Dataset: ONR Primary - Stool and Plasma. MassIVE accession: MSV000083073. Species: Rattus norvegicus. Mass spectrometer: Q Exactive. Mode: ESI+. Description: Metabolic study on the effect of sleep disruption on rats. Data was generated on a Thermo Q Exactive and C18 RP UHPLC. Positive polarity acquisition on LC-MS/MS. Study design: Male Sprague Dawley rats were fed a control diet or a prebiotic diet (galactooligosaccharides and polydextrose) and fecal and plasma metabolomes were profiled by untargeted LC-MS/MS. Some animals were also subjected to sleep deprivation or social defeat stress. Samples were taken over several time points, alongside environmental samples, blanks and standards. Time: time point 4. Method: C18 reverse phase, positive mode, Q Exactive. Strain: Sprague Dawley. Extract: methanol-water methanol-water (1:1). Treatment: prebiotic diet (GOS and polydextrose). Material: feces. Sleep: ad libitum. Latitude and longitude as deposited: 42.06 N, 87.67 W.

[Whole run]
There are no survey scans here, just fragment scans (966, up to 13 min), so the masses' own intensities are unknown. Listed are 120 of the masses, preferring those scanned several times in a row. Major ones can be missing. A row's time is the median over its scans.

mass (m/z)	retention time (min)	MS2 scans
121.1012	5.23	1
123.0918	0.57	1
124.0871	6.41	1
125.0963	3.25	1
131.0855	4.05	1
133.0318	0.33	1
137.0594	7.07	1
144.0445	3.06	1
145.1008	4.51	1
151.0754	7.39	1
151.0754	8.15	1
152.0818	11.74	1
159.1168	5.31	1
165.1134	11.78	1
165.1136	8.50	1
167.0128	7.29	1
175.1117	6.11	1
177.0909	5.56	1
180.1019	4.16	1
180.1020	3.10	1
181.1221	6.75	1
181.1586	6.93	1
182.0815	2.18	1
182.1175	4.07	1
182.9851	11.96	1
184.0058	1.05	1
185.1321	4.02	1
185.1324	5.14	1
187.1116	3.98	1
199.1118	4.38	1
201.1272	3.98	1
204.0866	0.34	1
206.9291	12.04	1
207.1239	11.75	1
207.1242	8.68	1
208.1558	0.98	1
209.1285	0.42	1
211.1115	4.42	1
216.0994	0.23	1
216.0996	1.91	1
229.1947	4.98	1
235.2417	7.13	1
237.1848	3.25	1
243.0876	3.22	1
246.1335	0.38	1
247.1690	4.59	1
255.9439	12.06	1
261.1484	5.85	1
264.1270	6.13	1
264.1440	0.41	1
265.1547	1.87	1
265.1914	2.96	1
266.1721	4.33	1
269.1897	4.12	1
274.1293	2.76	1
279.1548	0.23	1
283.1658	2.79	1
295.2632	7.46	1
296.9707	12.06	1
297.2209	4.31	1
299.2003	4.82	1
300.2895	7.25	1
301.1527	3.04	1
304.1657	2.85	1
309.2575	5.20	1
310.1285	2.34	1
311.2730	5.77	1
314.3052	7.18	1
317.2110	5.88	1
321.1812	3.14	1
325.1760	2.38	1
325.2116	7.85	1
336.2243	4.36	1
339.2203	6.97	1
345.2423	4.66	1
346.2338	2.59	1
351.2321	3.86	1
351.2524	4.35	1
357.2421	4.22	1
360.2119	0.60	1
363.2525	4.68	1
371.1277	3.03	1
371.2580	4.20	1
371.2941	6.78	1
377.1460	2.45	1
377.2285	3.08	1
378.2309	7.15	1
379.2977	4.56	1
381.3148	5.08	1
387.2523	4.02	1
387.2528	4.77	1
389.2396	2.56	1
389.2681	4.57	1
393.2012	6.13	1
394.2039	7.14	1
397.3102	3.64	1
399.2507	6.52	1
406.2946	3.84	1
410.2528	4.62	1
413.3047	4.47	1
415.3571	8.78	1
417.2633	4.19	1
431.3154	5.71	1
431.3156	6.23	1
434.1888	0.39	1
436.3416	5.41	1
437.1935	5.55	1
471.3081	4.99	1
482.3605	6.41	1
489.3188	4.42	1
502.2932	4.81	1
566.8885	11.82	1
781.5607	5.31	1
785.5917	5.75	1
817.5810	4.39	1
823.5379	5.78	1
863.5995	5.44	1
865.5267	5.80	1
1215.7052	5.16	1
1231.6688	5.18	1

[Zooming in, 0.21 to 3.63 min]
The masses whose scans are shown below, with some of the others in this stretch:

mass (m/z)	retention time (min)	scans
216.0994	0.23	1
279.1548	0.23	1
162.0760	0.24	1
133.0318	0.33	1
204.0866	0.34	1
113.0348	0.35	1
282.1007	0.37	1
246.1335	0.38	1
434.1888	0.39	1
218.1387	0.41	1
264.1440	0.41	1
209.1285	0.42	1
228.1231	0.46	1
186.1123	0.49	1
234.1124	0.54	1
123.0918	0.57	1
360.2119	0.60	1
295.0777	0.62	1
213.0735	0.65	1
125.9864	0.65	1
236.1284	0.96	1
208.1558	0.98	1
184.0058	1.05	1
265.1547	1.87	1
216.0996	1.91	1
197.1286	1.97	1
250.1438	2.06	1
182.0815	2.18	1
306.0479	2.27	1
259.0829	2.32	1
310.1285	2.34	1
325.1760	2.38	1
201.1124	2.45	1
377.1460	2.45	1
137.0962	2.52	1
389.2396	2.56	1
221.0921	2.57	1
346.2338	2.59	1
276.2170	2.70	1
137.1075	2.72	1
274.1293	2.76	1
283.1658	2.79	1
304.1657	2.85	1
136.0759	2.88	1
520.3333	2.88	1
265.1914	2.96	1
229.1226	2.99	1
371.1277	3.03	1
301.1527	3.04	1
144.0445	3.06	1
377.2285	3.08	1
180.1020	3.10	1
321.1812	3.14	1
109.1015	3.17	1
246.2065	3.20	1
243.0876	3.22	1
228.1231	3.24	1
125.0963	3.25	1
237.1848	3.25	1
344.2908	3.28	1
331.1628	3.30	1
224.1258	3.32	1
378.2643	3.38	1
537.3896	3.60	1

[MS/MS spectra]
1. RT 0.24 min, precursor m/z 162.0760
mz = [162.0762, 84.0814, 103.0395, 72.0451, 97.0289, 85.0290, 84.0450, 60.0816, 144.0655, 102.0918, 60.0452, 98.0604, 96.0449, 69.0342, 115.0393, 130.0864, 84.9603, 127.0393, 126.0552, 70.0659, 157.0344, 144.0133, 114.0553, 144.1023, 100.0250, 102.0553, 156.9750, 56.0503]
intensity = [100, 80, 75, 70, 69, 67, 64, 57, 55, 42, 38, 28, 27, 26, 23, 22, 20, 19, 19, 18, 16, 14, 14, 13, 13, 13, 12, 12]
Ion formula C6H12NO4+; adduct and structure open. (p = 1.00).
Fragment ions:
- 162.0762 C6H12NO4+ precursor
- 144.0655 C6H10NO3+
- 127.0393 C6H7O3+
- 126.0552 C6H8NO2+
- 115.0393 C5H7O3+
- 114.0553 C5H8NO2+
- 103.0395 C4H7O3+
- 102.0553 C4H8NO2+
- 98.0604 C5H8NO+
- 97.0289 C5H5O2+
- 96.0449 C5H6NO+
- 85.0290 C4H5O2+
- 84.0814 C5H10N+
- 84.0450 C4H6NO+
- 72.0451 C3H6NO+
- 70.0659 C4H8N+
- 69.0342 C4H5O+
- 60.0816 C3H10N+
- 60.0452 C2H6NO+
- 56.0503 C3H6N+

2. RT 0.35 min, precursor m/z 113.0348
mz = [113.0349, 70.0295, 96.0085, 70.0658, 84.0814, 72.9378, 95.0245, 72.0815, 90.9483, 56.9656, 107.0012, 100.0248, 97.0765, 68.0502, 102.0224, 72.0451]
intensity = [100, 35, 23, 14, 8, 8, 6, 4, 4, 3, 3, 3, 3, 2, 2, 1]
Likely formula C4H4N2O2 ([M+H]+, ion C4H5N2O2+). (p = 0.96).
Candidates for C4H4N2O2 [M+H]+, with the chance of each:
- Uracil, O=c1cc[nH]c(=O)[nH]1: 0.50
- 4-iminooxazin-3-one, N=c1cco[nH]c1=O: 0.03
- something else: 0.47
Fragment ions:
- 113.0349 C4H5N2O2+ precursor
- 96.0085 C4H2NO2+
- 95.0245 C4H3N2O+
- 70.0295 C3H4NO+

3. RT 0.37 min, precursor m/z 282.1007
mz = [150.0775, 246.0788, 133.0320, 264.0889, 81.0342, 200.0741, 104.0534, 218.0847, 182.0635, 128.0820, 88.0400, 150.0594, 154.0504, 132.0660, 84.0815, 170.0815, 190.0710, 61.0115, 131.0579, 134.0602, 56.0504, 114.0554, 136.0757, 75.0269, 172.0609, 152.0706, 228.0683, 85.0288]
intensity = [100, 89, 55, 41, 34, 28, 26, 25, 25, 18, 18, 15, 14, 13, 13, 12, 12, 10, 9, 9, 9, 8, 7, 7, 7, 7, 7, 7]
Likely formula C10H19NO6S ([M+H]+, ion C10H20NO6S+). (p = 0.76).
Candidates for C10H19NO6S [M+H]+, with the chance of each:
- CSCCC(NCC(=O)C(O)C(O)CO)C(=O)O: 0.11
- CSCCC(NC(=O)C(O)CC(O)CO)C(=O)O (in silico): 0.06
- something else: 0.83
Fragment ions:
- 218.0847 C9H16NO3S+
- 200.0741 C9H14NO2S+
- 190.0710 C7H12NO5+
- 182.0635 C9H12NOS+
- 172.0609 C7H10NO4+
- 170.0815 C8H12NO3+
- 154.0504 C7H8NO3+
- 152.0706 C8H10NO2+
- 150.0594 C5H12NO2S+
- 136.0757 C8H10NO+
- 134.0602 C8H8NO+
- 133.0320 C5H9O2S+
- 132.0660 C5H10NO3+
- 114.0554 C5H8NO2+
- 104.0534 C4H10NS+
- 88.0400 C3H6NO2+
- 85.0288 C4H5O2+
- 84.0815 C5H10N+
- 81.0342 C5H5O+
- 75.0269 C3H7S+
- 61.0115 C2H5S+
- 56.0504 C3H6N+

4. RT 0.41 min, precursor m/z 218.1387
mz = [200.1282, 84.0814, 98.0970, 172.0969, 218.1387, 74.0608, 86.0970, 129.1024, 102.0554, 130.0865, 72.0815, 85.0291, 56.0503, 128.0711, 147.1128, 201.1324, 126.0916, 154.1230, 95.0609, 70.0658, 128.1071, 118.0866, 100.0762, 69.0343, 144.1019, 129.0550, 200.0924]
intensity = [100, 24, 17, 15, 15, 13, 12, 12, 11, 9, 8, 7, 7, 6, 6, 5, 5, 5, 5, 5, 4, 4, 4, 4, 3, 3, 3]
Ion formula C10H20NO4+; adduct and structure open. (p = 1.00).
Fragment ions:
- 218.1387 C10H20NO4+ precursor
- 200.1282 C10H18NO3+
- 172.0969 C8H14NO3+
- 154.1230 C9H16NO+
- 130.0865 C6H12NO2+
- 128.1071 C7H14NO+
- 128.0711 C6H10NO2+
- 126.0916 C7H12NO+
- 102.0554 C4H8NO2+
- 98.0970 C6H12N+
- 86.0970 C5H12N+
- 85.0291 C4H5O2+
- 84.0814 C5H10N+
- 74.0608 C3H8NO+
- 72.0815 C4H10N+
- 70.0658 C4H8N+
- 56.0503 C3H6N+

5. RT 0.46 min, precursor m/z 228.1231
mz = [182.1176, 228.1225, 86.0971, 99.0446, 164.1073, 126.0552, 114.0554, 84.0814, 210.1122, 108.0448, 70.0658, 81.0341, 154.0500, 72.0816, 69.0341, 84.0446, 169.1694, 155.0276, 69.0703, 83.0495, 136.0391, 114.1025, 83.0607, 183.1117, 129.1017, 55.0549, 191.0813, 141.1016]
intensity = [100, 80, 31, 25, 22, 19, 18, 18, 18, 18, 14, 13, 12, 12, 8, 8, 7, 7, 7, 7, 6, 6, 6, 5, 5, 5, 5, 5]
Ion formula C11H18NO4+; adduct and structure open. (p = 1.00).
Fragment ions:
- 228.1225 C11H18NO4+ precursor
- 210.1122 C11H16NO3+
- 182.1176 C10H16NO2+
- 164.1073 C10H14NO+
- 154.0500 C7H8NO3+
- 126.0552 C6H8NO2+
- 114.0554 C5H8NO2+
- 108.0448 C6H6NO+
- 99.0446 C5H7O2+
- 86.0971 C5H12N+
- 84.0814 C5H10N+
- 84.0446 C4H6NO+
- 83.0495 C5H7O+
- 81.0341 C5H5O+
- 72.0816 C4H10N+
- 70.0658 C4H8N+
- 69.0703 C5H9+
- 69.0341 C4H5O+
- 55.0549 C4H7+

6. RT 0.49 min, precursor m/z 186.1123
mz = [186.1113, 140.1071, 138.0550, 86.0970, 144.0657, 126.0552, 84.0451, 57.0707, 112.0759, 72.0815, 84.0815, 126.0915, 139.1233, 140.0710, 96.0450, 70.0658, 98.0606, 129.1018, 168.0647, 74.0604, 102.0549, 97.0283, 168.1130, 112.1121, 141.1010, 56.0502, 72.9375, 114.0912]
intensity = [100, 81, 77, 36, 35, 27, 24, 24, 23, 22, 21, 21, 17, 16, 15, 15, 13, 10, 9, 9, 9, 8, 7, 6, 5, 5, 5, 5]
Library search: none. No formula scored well. Neutral losses: C3H6 to 144.0657, CH2O2 to 140.1071, C2H4O2 to 126.0915, C5H7NO3 to 57.0707. Fragments with one fitting formula: 144.0657 C6H10NO3+, 140.1071 C8H14NO+, 140.0710 C7H10NO2+, 126.0915 C7H12NO+, 126.0552 C6H8NO2+, 114.0912 C6H12NO+, 112.1121 C7H14N+, 112.0759 C6H10NO+, 102.0549 C4H8NO2+, 98.0606 C5H8NO+, 97.0283 C5H5O2+, 96.0450 C5H6NO+, 86.0970 C5H12N+, 84.0815 C5H10N+, 84.0451 C4H6NO+, 74.0604 C3H8NO+, 72.0815 C4H10N+, 70.0658 C4H8N+. Possible markers: 86.0970 (leucine or isoleucine immonium), 84.0815 (lysine or pipecolate immonium), 84.0451 (glutamate or glutamine fragment).

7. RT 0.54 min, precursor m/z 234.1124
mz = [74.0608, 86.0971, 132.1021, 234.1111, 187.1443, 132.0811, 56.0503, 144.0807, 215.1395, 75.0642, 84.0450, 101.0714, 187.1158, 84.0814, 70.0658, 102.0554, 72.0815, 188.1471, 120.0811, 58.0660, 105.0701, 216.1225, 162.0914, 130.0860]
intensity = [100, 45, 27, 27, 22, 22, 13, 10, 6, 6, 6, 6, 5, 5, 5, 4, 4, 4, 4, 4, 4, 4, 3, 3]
Best ion formula, uncertain: C13H16NO3+. (p = 0.52).
Fragment ions:
- 234.1111 C13H16NO3+ precursor
- 144.0807 C10H10N+
- 132.0811 C9H10N+
- 120.0811 C8H10N+
- 102.0554 C4H8NO2+
- 86.0971 C5H12N+
- 84.0814 C5H10N+
- 84.0450 C4H6NO+
- 74.0608 C3H8NO+
- 72.0815 C4H10N+
- 70.0658 C4H8N+
- 58.0660 C3H8N+
- 56.0503 C3H6N+

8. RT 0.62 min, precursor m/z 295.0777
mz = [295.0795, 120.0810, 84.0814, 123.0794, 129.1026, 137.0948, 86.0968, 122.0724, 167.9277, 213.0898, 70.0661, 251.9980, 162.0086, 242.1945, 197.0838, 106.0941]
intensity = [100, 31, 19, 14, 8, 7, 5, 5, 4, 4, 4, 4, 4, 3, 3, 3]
Best ion formula, uncertain: C10H19N2O4S2+. This ion alone may not settle the call. (p = 0.63).
Fragment ions:
- 295.0795 C10H19N2O4S2+ precursor
- 197.0838 C7H17O4S+
- 129.1026 C6H13N2O+
- 122.0724 C8H10O+•
- 120.0810 C8H10N+
- 86.0968 C5H12N+
- 84.0814 C5H10N+
- 70.0661 C4H8N+

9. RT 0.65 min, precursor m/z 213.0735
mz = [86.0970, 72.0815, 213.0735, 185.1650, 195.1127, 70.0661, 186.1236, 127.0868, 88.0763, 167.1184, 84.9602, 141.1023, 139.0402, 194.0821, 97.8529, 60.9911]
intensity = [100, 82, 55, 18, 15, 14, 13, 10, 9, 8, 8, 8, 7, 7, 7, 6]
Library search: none. No formula scored well.

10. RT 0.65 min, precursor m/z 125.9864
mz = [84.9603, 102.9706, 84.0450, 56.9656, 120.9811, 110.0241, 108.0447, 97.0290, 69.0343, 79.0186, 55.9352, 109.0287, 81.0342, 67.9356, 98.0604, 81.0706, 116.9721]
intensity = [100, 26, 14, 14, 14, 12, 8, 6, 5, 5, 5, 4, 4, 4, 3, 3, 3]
Probably not a sample metabolite as such: calcium adduct ion, CaC3H4NO2+. (p = 0.65)

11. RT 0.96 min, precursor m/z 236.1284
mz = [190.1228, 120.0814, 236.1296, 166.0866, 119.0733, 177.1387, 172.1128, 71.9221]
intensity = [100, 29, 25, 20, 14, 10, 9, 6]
Likely formula C13H17NO3 ([M+H]+, ion C13H18NO3+). (p = 0.95). Class: Carboxylic acids and derivatives.
Candidates for C13H17NO3 [M+H]+, with the chance of each:
- CC(=O)C(C)NC(Cc1ccccc1)C(=O)O (in silico): 0.19
- something else: 0.81
Fragment ions:
- 236.1296 C13H18NO3+ precursor
- 190.1228 C12H16NO+
- 172.1128 C12H14N+
- 166.0866 C9H12NO2+
- 120.0814 C8H10N+
- 119.0733 C8H9N+•

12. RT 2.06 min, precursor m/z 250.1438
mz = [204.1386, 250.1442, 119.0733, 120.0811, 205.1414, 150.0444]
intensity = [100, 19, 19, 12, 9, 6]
Ion formula C14H20NO3+; adduct and structure open. (p = 0.99). Class: Carboxylic acids and derivatives.
Fragment ions:
- 250.1442 C14H20NO3+ precursor
- 204.1386 C13H18NO+
- 120.0811 C8H10N+
- 119.0733 C8H9N+•

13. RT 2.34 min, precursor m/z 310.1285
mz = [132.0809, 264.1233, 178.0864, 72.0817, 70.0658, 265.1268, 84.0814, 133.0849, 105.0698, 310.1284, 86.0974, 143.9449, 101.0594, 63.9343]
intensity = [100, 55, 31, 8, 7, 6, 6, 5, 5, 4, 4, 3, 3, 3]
Formula C15H19NO6 ([M+H]+), rings plus double bonds: 7. No structure assigned.
Fragment ions:
- 310.1284 C15H20NO6+ precursor
- 264.1233 C14H18NO4+
- 178.0864 C10H12NO2+
- 132.0809 C9H10N+
- 105.0698 C8H9+
- 84.0814 C5H10N+
- 72.0817 C4H10N+
- 70.0658 C4H8N+

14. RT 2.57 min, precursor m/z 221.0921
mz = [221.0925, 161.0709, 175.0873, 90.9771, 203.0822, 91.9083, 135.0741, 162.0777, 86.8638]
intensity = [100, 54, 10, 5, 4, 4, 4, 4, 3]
Likely formula C11H12N2O3 ([M+H]+, ion C11H13N2O3+). (p = 0.96).
Fragment ions:
- 221.0925 C11H13N2O3+ precursor
- 203.0822 C11H11N2O2+
- 175.0873 C10H11N2O+
- 161.0709 C9H9N2O+

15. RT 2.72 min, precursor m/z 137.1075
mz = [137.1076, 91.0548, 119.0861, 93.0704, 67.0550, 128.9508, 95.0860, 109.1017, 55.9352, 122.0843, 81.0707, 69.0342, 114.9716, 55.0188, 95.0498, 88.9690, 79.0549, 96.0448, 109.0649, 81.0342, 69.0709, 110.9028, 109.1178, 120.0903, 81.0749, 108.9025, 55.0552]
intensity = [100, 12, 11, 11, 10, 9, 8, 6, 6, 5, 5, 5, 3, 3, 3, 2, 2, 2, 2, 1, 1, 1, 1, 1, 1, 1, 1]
Likely formula C8H12N2 ([M+H]+, ion C8H13N2+). (p = 0.74).
Fragment ions:
- 137.1076 C8H13N2+ precursor
- 122.0843 C7H10N2+•
- 95.0860 C7H11+
- 93.0704 C7H9+
- 91.0548 C7H7+
- 81.0707 C6H9+
- 79.0549 C6H7+
- 69.0709 C5H9+
- 67.0550 C5H7+
- 55.0552 C4H7+

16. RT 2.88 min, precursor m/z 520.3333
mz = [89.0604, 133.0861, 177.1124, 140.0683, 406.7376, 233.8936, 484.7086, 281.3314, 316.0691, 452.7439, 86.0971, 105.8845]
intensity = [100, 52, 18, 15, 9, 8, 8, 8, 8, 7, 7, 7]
Likely undecaethylene glycol, OCCOCCOCCOCCOCCOCCOCCOCCOCCOCCOCCO (C22H46O12, [M+NH4]+). (p = 0.85). Class: Organooxygen compounds.
Candidates for C22H46O12 [M+NH4]+, with the chance of each:
- undecaethylene glycol, OCCOCCOCCOCCOCCOCCOCCOCCOCCOCCOCCO: 0.85
- something else: 0.15
Fragment ions:
- 177.1124 C8H17O4+ from *CCOCCOCCOCCO
- 133.0861 C6H13O3+ from *CCOCCOCCO
- 89.0604 C4H9O2+ from *CCOCCO

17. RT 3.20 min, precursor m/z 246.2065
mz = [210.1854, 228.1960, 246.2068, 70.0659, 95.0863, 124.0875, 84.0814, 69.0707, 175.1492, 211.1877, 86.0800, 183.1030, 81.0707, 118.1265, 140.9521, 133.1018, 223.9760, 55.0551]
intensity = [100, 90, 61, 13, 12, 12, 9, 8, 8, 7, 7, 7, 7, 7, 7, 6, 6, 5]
Likely formula C13H27NO3 ([M+H]+, ion C13H28NO3+). (p = 0.97).
Fragment ions:
- 246.2068 C13H28NO3+ precursor
- 228.1960 C13H26NO2+
- 210.1854 C13H24NO+
- 175.1492 C13H19+
- 133.1018 C10H13+
- 95.0863 C7H11+
- 84.0814 C5H10N+
- 81.0707 C6H9+
- 70.0659 C4H8N+
- 69.0707 C5H9+
- 55.0551 C4H7+

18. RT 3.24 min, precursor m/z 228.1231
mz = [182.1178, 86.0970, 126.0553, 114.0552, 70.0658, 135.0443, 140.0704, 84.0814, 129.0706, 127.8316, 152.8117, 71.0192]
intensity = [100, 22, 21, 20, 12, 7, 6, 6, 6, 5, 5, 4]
Likely formula C11H17NO4 ([M+H]+, ion C11H18NO4+). (p = 0.92). Class: Carboxylic acids and derivatives.
Fragment ions:
- 182.1178 C10H16NO2+
- 140.0704 C7H10NO2+
- 135.0443 C8H7O2+
- 129.0706 C10H9+
- 126.0553 C6H8NO2+
- 114.0552 C5H8NO2+
- 86.0970 C5H12N+
- 84.0814 C5H10N+
- 70.0658 C4H8N+

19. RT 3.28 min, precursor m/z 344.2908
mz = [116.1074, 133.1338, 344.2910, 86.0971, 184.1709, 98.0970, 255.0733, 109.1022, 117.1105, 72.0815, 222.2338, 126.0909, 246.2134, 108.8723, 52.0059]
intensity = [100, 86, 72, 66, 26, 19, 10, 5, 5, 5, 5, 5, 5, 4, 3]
Likely formula C18H37N3O3 ([M+H]+, ion C18H38N3O3+). (p = 0.92). Class: Carboxylic acids and derivatives.
Fragment ions:
- 344.2910 C18H38N3O3+ precursor
- 184.1709 C11H22NO+
- 133.1338 C6H17N2O+
- 126.0909 C7H12NO+
- 116.1074 C6H14NO+
- 109.1022 C8H13+
- 98.0970 C6H12N+
- 86.0971 C5H12N+
- 72.0815 C4H10N+

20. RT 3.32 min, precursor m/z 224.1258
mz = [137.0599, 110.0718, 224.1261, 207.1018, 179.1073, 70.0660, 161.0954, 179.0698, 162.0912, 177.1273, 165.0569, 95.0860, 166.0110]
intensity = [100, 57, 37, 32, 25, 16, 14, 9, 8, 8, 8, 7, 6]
Ion formula C10H19NNaO3+; adduct and structure open. This ion alone may not settle the call.

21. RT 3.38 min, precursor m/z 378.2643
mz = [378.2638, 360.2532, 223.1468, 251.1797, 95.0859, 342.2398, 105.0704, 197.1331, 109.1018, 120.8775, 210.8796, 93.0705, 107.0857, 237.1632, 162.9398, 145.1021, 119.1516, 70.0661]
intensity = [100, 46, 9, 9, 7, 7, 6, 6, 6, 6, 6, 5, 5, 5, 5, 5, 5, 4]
Ion formula C22H36NO4+; adduct and structure open. (p = 0.96).
Fragment ions:
- 378.2638 C22H36NO4+ precursor
- 360.2532 C22H34NO3+
- 251.1797 C19H23+
- 197.1331 C15H17+
- 145.1021 C11H13+
- 109.1018 C8H13+
- 107.0857 C8H11+
- 105.0704 C8H9+
- 95.0859 C7H11+
- 93.0705 C7H9+
- 70.0661 C4H8N+

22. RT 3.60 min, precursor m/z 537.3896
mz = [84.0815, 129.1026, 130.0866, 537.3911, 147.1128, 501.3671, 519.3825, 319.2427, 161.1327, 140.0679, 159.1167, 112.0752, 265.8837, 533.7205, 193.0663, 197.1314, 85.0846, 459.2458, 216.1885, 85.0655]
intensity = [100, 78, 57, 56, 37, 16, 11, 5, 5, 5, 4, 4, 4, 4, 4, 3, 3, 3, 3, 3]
Likely formula C30H52N2O6 ([M+H]+, ion C30H53N2O6+). (p = 0.95). Class: Steroids and steroid derivatives.
Candidates for C30H52N2O6 [M+H]+, with the chance of each:
- Lys-bMCA, CC(CCC(=O)NC(CCCCN)C(=O)O)C1CCC2C3C(O)C(O)C4CC(O)CCC4(C)C3CCC12C (in silico): 0.07
- Lys-CA, CC(CCC(=O)NC(CCCCN)C(=O)O)C1CCC2C3C(O)CC4CC(O)CCC4(C)C3CC(O)C12C: 0.05
- something else: 0.88
Fragment ions:
- 537.3911 C30H53N2O6+ precursor
- 161.1327 C12H17+
- 159.1167 C12H15+
- 147.1128 C6H15N2O2+
- 130.0866 C6H12NO2+
- 129.1026 C6H13N2O+
- 112.0752 C6H10NO+
- 84.0815 C5H10N+

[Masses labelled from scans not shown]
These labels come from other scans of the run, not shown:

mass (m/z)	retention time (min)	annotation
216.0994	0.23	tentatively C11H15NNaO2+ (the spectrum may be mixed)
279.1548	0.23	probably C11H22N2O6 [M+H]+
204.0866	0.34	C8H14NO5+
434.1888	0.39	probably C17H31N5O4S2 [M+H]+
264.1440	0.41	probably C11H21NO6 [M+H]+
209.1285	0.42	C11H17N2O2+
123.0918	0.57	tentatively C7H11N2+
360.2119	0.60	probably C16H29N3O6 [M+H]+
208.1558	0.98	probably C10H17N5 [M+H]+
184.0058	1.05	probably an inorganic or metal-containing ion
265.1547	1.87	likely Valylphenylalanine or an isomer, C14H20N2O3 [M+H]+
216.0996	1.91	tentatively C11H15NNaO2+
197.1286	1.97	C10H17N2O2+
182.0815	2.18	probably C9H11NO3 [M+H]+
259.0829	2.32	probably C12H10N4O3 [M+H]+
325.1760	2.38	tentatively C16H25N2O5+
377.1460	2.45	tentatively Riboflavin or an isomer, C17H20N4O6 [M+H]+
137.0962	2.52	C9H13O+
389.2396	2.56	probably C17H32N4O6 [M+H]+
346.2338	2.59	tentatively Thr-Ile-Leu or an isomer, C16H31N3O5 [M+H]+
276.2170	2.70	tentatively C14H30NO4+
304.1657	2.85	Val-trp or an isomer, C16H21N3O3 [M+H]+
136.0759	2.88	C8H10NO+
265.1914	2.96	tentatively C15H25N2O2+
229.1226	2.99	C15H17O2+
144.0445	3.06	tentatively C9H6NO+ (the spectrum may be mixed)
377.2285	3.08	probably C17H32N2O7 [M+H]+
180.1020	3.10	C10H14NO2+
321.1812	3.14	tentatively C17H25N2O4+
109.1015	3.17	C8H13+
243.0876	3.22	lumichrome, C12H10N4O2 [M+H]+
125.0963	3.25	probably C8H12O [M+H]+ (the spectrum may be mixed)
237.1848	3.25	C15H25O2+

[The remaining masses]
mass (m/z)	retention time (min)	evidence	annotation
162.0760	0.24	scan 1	C6H12NO4+
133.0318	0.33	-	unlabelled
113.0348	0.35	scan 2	probably C4H4N2O2 [M+H]+
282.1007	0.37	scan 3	probably C10H19NO6S [M+H]+
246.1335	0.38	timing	probably [M+H-H2O]+ of the molecule that gives 264.1440 (C11H21NO6)
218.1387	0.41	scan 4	C10H20NO4+
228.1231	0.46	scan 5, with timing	probably [M+H-2H2O]+ of the molecule that gives 264.1440 (C11H21NO6)
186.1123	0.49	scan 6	unlabelled
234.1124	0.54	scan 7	tentatively C13H16NO3+
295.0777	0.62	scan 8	tentatively C10H19N2O4S2+
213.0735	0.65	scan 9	unlabelled
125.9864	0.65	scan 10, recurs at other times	probably a calcium adduct ion (perhaps background, or a peak's tail)
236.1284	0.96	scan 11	probably C13H17NO3 [M+H]+
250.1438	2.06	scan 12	C14H20NO3+
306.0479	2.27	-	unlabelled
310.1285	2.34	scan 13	probably C15H19NO6 [M+H]+
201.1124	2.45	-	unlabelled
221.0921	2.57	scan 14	probably C11H12N2O3 [M+H]+
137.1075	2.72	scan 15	probably C8H12N2 [M+H]+
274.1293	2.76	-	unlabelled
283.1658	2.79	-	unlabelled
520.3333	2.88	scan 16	likely undecaethylene glycol, C22H46O12 [M+NH4]+, usually a lab contaminant
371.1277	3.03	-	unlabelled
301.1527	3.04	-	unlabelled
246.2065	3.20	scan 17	probably C13H27NO3 [M+H]+
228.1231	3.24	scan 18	probably C11H17NO4 [M+H]+
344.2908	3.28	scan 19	probably C18H37N3O3 [M+H]+
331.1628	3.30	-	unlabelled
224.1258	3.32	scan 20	probably C10H19NNaO3+
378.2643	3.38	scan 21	C22H36NO4+
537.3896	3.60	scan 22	probably C30H52N2O6 [M+H]+

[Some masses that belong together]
- At 0.41 min, 3 masses probably come from one molecule, C11H21NO6: 264.1440 [M+H]+, 246.1335 [M+H-H2O]+ and 228.1231 [M+H-2H2O]+.